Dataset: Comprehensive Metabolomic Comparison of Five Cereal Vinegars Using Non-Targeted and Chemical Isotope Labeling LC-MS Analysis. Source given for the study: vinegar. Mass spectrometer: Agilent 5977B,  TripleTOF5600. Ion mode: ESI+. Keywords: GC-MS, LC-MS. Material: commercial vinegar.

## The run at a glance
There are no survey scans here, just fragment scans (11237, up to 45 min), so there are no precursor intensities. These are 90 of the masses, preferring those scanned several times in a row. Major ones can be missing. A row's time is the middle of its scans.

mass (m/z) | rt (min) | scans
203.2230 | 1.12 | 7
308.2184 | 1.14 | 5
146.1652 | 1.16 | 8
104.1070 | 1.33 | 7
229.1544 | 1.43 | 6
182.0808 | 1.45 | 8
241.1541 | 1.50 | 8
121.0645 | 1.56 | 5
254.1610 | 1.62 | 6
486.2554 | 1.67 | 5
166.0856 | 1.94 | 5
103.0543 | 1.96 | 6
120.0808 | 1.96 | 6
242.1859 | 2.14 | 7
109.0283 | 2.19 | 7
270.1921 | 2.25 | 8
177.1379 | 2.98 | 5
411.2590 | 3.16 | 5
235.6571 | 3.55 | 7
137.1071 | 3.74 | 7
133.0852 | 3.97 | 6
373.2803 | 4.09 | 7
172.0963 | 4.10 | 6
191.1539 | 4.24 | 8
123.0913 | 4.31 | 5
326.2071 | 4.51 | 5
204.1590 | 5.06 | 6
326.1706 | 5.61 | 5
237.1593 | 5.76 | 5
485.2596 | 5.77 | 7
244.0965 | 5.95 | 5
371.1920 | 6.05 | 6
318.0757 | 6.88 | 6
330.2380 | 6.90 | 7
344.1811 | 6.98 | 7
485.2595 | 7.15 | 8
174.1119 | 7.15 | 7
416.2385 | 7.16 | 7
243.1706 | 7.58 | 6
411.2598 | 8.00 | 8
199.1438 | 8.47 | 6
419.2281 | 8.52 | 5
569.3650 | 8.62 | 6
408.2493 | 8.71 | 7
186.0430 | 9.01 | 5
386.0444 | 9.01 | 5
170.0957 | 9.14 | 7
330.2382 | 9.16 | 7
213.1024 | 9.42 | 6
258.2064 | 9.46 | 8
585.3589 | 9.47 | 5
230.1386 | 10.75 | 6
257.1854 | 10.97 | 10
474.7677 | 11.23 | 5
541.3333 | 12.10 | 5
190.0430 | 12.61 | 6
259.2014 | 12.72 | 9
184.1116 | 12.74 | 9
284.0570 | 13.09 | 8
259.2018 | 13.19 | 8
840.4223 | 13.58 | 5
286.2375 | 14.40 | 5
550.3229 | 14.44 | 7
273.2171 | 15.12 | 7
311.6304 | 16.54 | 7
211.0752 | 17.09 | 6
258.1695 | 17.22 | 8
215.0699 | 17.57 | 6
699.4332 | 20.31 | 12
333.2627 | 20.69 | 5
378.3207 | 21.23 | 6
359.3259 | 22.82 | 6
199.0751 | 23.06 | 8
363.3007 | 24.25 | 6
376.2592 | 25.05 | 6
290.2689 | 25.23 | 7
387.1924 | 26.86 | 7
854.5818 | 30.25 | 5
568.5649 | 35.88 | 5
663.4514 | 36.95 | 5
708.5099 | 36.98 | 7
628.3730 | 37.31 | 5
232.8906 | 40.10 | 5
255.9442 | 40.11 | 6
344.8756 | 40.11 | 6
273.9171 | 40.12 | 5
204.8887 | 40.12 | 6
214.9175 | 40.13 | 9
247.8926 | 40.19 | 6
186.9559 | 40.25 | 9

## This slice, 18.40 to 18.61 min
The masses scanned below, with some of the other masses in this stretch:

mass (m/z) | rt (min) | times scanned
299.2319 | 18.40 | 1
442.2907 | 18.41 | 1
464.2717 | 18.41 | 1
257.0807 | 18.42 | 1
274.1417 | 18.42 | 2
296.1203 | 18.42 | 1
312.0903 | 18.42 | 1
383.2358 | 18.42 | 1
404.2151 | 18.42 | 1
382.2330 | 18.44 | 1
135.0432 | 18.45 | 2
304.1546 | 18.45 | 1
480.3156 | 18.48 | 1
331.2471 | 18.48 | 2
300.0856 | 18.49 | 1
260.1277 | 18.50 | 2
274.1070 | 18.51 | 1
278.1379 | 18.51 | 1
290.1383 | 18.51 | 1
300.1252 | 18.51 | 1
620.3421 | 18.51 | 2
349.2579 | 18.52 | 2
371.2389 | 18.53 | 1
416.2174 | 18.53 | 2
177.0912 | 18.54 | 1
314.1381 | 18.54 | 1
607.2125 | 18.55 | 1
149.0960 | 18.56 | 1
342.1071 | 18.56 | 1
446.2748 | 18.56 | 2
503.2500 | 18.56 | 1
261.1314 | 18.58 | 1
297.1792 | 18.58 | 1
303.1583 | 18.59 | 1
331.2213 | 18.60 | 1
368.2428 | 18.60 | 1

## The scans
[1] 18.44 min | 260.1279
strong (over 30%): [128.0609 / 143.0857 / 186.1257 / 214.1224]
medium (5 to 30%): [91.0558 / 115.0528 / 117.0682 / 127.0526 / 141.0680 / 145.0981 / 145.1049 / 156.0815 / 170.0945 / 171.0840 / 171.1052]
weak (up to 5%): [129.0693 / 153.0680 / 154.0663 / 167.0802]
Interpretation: C15H18NO3+; most likely C15H17NO3 as [M+H]+. No structure assigned.
Assigned peaks: m/z 214.1224 C14H16NO+ loss of CH2O2; m/z 171.1052 C12H13N+•; m/z 156.0815 C11H10N+ loss of C4H8O3; m/z 154.0663 C11H8N+ loss of C4H10O3; m/z 143.0857 C11H11+ loss of C4H7NO3; m/z 129.0693 C10H9+ loss of C5H9NO3

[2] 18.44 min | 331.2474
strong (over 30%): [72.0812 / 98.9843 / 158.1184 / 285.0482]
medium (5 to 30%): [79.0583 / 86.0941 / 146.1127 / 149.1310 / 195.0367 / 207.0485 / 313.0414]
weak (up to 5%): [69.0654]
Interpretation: Small ions: 72.0812 C4H10N+.

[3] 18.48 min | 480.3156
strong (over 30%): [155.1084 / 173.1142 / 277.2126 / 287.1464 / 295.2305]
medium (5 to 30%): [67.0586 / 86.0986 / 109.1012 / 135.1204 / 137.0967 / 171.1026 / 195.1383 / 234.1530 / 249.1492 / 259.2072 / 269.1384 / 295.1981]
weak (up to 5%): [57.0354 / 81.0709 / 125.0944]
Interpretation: C23H46NO9+; most likely C23H42O9 as [M+NH4]+. No structure assigned. Some main peaks are unassigned, so the spectrum may be mixed.

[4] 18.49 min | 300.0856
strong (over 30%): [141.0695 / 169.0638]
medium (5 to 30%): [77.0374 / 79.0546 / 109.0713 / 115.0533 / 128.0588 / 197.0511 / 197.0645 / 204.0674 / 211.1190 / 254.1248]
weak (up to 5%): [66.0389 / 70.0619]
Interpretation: Small ions: 141.0695 C11H9+, 79.0546 C6H7+.

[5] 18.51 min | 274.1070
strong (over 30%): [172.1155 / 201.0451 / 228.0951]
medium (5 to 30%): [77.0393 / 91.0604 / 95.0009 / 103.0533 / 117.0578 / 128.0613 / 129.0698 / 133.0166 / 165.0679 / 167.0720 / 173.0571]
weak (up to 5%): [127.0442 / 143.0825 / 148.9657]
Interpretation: Ion formula probably C15H16NO4+. A better scan would help confirm this. Some main peaks are unassigned, so the spectrum may be mixed.

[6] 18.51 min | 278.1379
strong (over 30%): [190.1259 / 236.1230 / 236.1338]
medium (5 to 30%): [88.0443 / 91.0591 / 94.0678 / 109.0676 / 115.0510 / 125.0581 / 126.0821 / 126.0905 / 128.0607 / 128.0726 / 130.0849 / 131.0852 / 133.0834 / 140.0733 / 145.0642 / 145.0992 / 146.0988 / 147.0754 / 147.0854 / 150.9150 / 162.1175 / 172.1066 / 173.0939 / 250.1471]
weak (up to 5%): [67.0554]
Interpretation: C15H20NO4+; most likely C15H19NO4 as [M+H]+. No structure assigned. Some main peaks are unassigned, so the spectrum may be mixed.

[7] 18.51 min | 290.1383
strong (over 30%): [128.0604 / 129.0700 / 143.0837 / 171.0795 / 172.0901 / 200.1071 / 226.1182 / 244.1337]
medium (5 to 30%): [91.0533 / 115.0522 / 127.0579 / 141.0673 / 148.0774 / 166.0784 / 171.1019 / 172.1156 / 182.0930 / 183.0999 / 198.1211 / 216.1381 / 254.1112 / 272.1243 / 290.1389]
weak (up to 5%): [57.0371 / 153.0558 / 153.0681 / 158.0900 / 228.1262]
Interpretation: Neutral losses: CH2O2 to 244.1337, C2H2O3 to 216.1381. Small ions: 129.0700 C10H9+.

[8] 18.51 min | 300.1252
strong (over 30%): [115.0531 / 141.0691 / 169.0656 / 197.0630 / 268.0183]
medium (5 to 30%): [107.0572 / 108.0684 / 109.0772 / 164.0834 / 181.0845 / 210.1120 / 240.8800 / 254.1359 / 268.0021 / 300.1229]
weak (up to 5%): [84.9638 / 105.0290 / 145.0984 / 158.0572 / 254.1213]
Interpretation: Small ions: 109.0772 C6H9N2+. Tentative formulas, best first: C14H22NO4S+ 0.46.

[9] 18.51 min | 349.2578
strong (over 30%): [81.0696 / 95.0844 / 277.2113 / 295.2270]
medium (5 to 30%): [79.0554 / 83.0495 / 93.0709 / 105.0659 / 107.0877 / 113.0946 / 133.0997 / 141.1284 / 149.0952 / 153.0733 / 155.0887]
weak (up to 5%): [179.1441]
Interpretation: Ion formula probably C18H37O6+. A better scan would help confirm this.
Chance of each structure for C18H36O6 [M+H]+: 9,10,12,13-Tetrahydroxyoctadecanoic acid, CCCCCC(O)C(O)CC(O)C(O)CCCCCCCC(=O)O 14%; Tetrasclerol E, CCCC(O)C(O)CCC(O)C(O)CCCCCCCCC(=O)O 4%; 2,3,4,18-tetrahydroxyoctadecanoic acid, O=C(O)C(O)C(O)C(O)CCCCCCCCCCCCCCO 3%; something else 79%
Assigned peaks: m/z 295.2270 C18H31O3+ loss of 3 H2O; m/z 179.1441 C12H19O+; m/z 149.0952 C10H13O+; m/z 141.1284 C9H17O+; m/z 93.0709 C7H9+; m/z 83.0495 C5H7O+; m/z 81.0696 C6H9+; m/z 79.0554 C6H7+

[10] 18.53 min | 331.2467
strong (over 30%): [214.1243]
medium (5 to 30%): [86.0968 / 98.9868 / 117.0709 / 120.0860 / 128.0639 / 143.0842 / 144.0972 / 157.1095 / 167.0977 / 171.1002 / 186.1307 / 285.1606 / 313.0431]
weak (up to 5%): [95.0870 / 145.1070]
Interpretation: Small ions: 117.0709 C9H9+, 86.0968 C5H12N+.

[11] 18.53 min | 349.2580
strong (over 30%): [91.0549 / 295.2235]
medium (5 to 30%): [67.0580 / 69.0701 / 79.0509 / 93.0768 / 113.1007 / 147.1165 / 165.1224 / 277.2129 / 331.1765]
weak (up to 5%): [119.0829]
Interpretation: Ion formula probably C18H37O6+. A better scan would help confirm this.

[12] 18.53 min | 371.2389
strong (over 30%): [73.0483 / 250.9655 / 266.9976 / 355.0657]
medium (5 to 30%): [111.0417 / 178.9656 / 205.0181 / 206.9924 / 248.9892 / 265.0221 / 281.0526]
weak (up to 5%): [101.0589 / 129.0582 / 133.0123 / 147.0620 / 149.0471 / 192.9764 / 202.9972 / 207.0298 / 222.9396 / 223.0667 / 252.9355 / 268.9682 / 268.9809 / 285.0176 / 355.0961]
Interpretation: Reads as siloxane background ion.

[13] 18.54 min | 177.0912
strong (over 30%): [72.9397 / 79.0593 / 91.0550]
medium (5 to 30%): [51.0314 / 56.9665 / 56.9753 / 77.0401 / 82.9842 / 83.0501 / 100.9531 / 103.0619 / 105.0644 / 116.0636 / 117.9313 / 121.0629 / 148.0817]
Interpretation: Small ions: 91.0550 C7H7+, 83.0501 C5H7O+.

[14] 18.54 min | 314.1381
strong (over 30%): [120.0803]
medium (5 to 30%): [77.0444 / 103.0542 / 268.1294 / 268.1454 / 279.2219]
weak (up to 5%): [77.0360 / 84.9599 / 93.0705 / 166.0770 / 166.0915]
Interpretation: C18H20NO4+; most likely C18H19NO4 as [M+H]+. No structure assigned. Class: Carboxylic acids and derivatives.
Chance of each structure for C18H19NO4 [M+H]+: O=C(NC(Cc1ccccc1)C(=O)O)C(O)Cc1ccccc1 (in silico) 13%; O=C(CCc1ccc(O)cc1)NC(Cc1ccccc1)C(=O)O 6%; 2-[[2-(4-methoxyphenyl)acetyl]amino]-3-phenylpropanoic acid, COc1ccc(CC(=O)NC(Cc2ccccc2)C(=O)O)cc1 4%; something else 77%
Assigned peaks: m/z 120.0803 C8H10N+ loss of C10H10O4; m/z 103.0542 C8H7+

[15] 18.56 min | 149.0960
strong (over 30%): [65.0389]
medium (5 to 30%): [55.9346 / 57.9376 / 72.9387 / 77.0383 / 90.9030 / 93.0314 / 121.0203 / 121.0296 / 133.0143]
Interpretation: C10H13O+; most likely C10H12O as [M+H]+. No structure assigned. A better scan would help confirm this.
Chance of each structure for C10H12O [M+H]+: Mesitaldehyde, Cc1cc(C)c(C=O)c(C)c1 23%; Cuminaldehyde, CC(C)c1ccc(C=O)cc1 6%; something else 71%
Assigned peaks: m/z 77.0383 C6H5+ loss of C4H8O; m/z 65.0389 C5H5+ loss of C5H8O

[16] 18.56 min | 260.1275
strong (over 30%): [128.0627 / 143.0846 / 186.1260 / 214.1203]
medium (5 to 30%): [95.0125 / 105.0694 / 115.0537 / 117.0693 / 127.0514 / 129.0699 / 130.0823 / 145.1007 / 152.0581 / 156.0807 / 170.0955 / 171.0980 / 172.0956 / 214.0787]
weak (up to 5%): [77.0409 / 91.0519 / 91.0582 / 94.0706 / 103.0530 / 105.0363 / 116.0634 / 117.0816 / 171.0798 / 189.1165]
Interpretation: Ion formula probably C15H18NO3+. Another ion of the same compound would help confirm this.

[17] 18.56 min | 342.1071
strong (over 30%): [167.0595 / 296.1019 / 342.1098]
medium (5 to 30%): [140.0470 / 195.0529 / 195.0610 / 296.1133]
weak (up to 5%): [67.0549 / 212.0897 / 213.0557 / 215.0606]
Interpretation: C17H16N3O5+; most likely C17H15N3O5 as [M+H]+. No structure assigned. Class: Carboxylic acids and derivatives.
Chance of each structure for C17H15N3O5 [M+H]+: O=C(O)CCC(NC(=O)c1nccc2c1[nH]c1ccccc12)C(=O)O (in silico) 10%; O=C(O)CCC(NC(=O)c1cc2c(cn1)[nH]c1ccccc12)C(=O)O (in silico) 9%; something else 81%
Assigned peaks: m/z 342.1098 C17H16N3O5+ (precursor); m/z 296.1019 C16H14N3O3+ loss of CH2O2; m/z 195.0529 C9H9NO4+•; m/z 167.0595 C11H7N2+ loss of C6H9NO5; m/z 140.0470 C7H8O3+•

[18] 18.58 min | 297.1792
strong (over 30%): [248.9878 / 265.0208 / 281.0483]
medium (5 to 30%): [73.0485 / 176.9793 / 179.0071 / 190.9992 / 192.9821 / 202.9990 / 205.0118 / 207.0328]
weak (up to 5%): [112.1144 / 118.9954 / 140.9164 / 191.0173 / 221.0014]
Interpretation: Reads as siloxane background ion.

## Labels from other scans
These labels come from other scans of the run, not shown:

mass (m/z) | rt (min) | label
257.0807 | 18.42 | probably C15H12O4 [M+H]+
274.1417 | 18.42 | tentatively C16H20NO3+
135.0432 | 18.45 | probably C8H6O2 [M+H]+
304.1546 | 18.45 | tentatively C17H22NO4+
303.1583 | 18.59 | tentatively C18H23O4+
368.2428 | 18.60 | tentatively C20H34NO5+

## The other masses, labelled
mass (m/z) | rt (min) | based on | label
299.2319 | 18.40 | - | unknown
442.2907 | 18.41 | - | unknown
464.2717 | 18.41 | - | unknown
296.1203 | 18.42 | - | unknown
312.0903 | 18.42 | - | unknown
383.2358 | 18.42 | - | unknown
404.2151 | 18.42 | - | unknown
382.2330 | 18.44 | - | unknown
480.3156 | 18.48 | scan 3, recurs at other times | probably C23H42O9 [M+NH4]+ (the spectrum may be mixed) (perhaps background, or a peak's tail)
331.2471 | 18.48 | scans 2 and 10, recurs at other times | unknown (perhaps background, or a peak's tail)
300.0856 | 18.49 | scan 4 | unknown
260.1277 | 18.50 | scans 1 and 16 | probably C15H17NO3 [M+H]+
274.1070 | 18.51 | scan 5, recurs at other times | tentatively C15H16NO4+ (the spectrum may be mixed) (perhaps background, or a peak's tail)
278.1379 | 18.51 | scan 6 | probably C15H19NO4 [M+H]+ (the spectrum may be mixed)
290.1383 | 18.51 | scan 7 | unknown
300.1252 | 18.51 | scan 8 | unknown
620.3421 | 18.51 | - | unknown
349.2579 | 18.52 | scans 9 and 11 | tentatively C18H37O6+
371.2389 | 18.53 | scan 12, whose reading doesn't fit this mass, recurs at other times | unknown (perhaps background, or a peak's tail)
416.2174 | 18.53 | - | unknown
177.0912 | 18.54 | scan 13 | unknown
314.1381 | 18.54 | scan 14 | probably C18H19NO4 [M+H]+
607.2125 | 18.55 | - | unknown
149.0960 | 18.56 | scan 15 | probably C10H12O [M+H]+
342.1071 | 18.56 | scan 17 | probably C17H15N3O5 [M+H]+
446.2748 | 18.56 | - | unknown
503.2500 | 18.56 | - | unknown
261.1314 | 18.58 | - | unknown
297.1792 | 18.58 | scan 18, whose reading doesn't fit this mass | unknown
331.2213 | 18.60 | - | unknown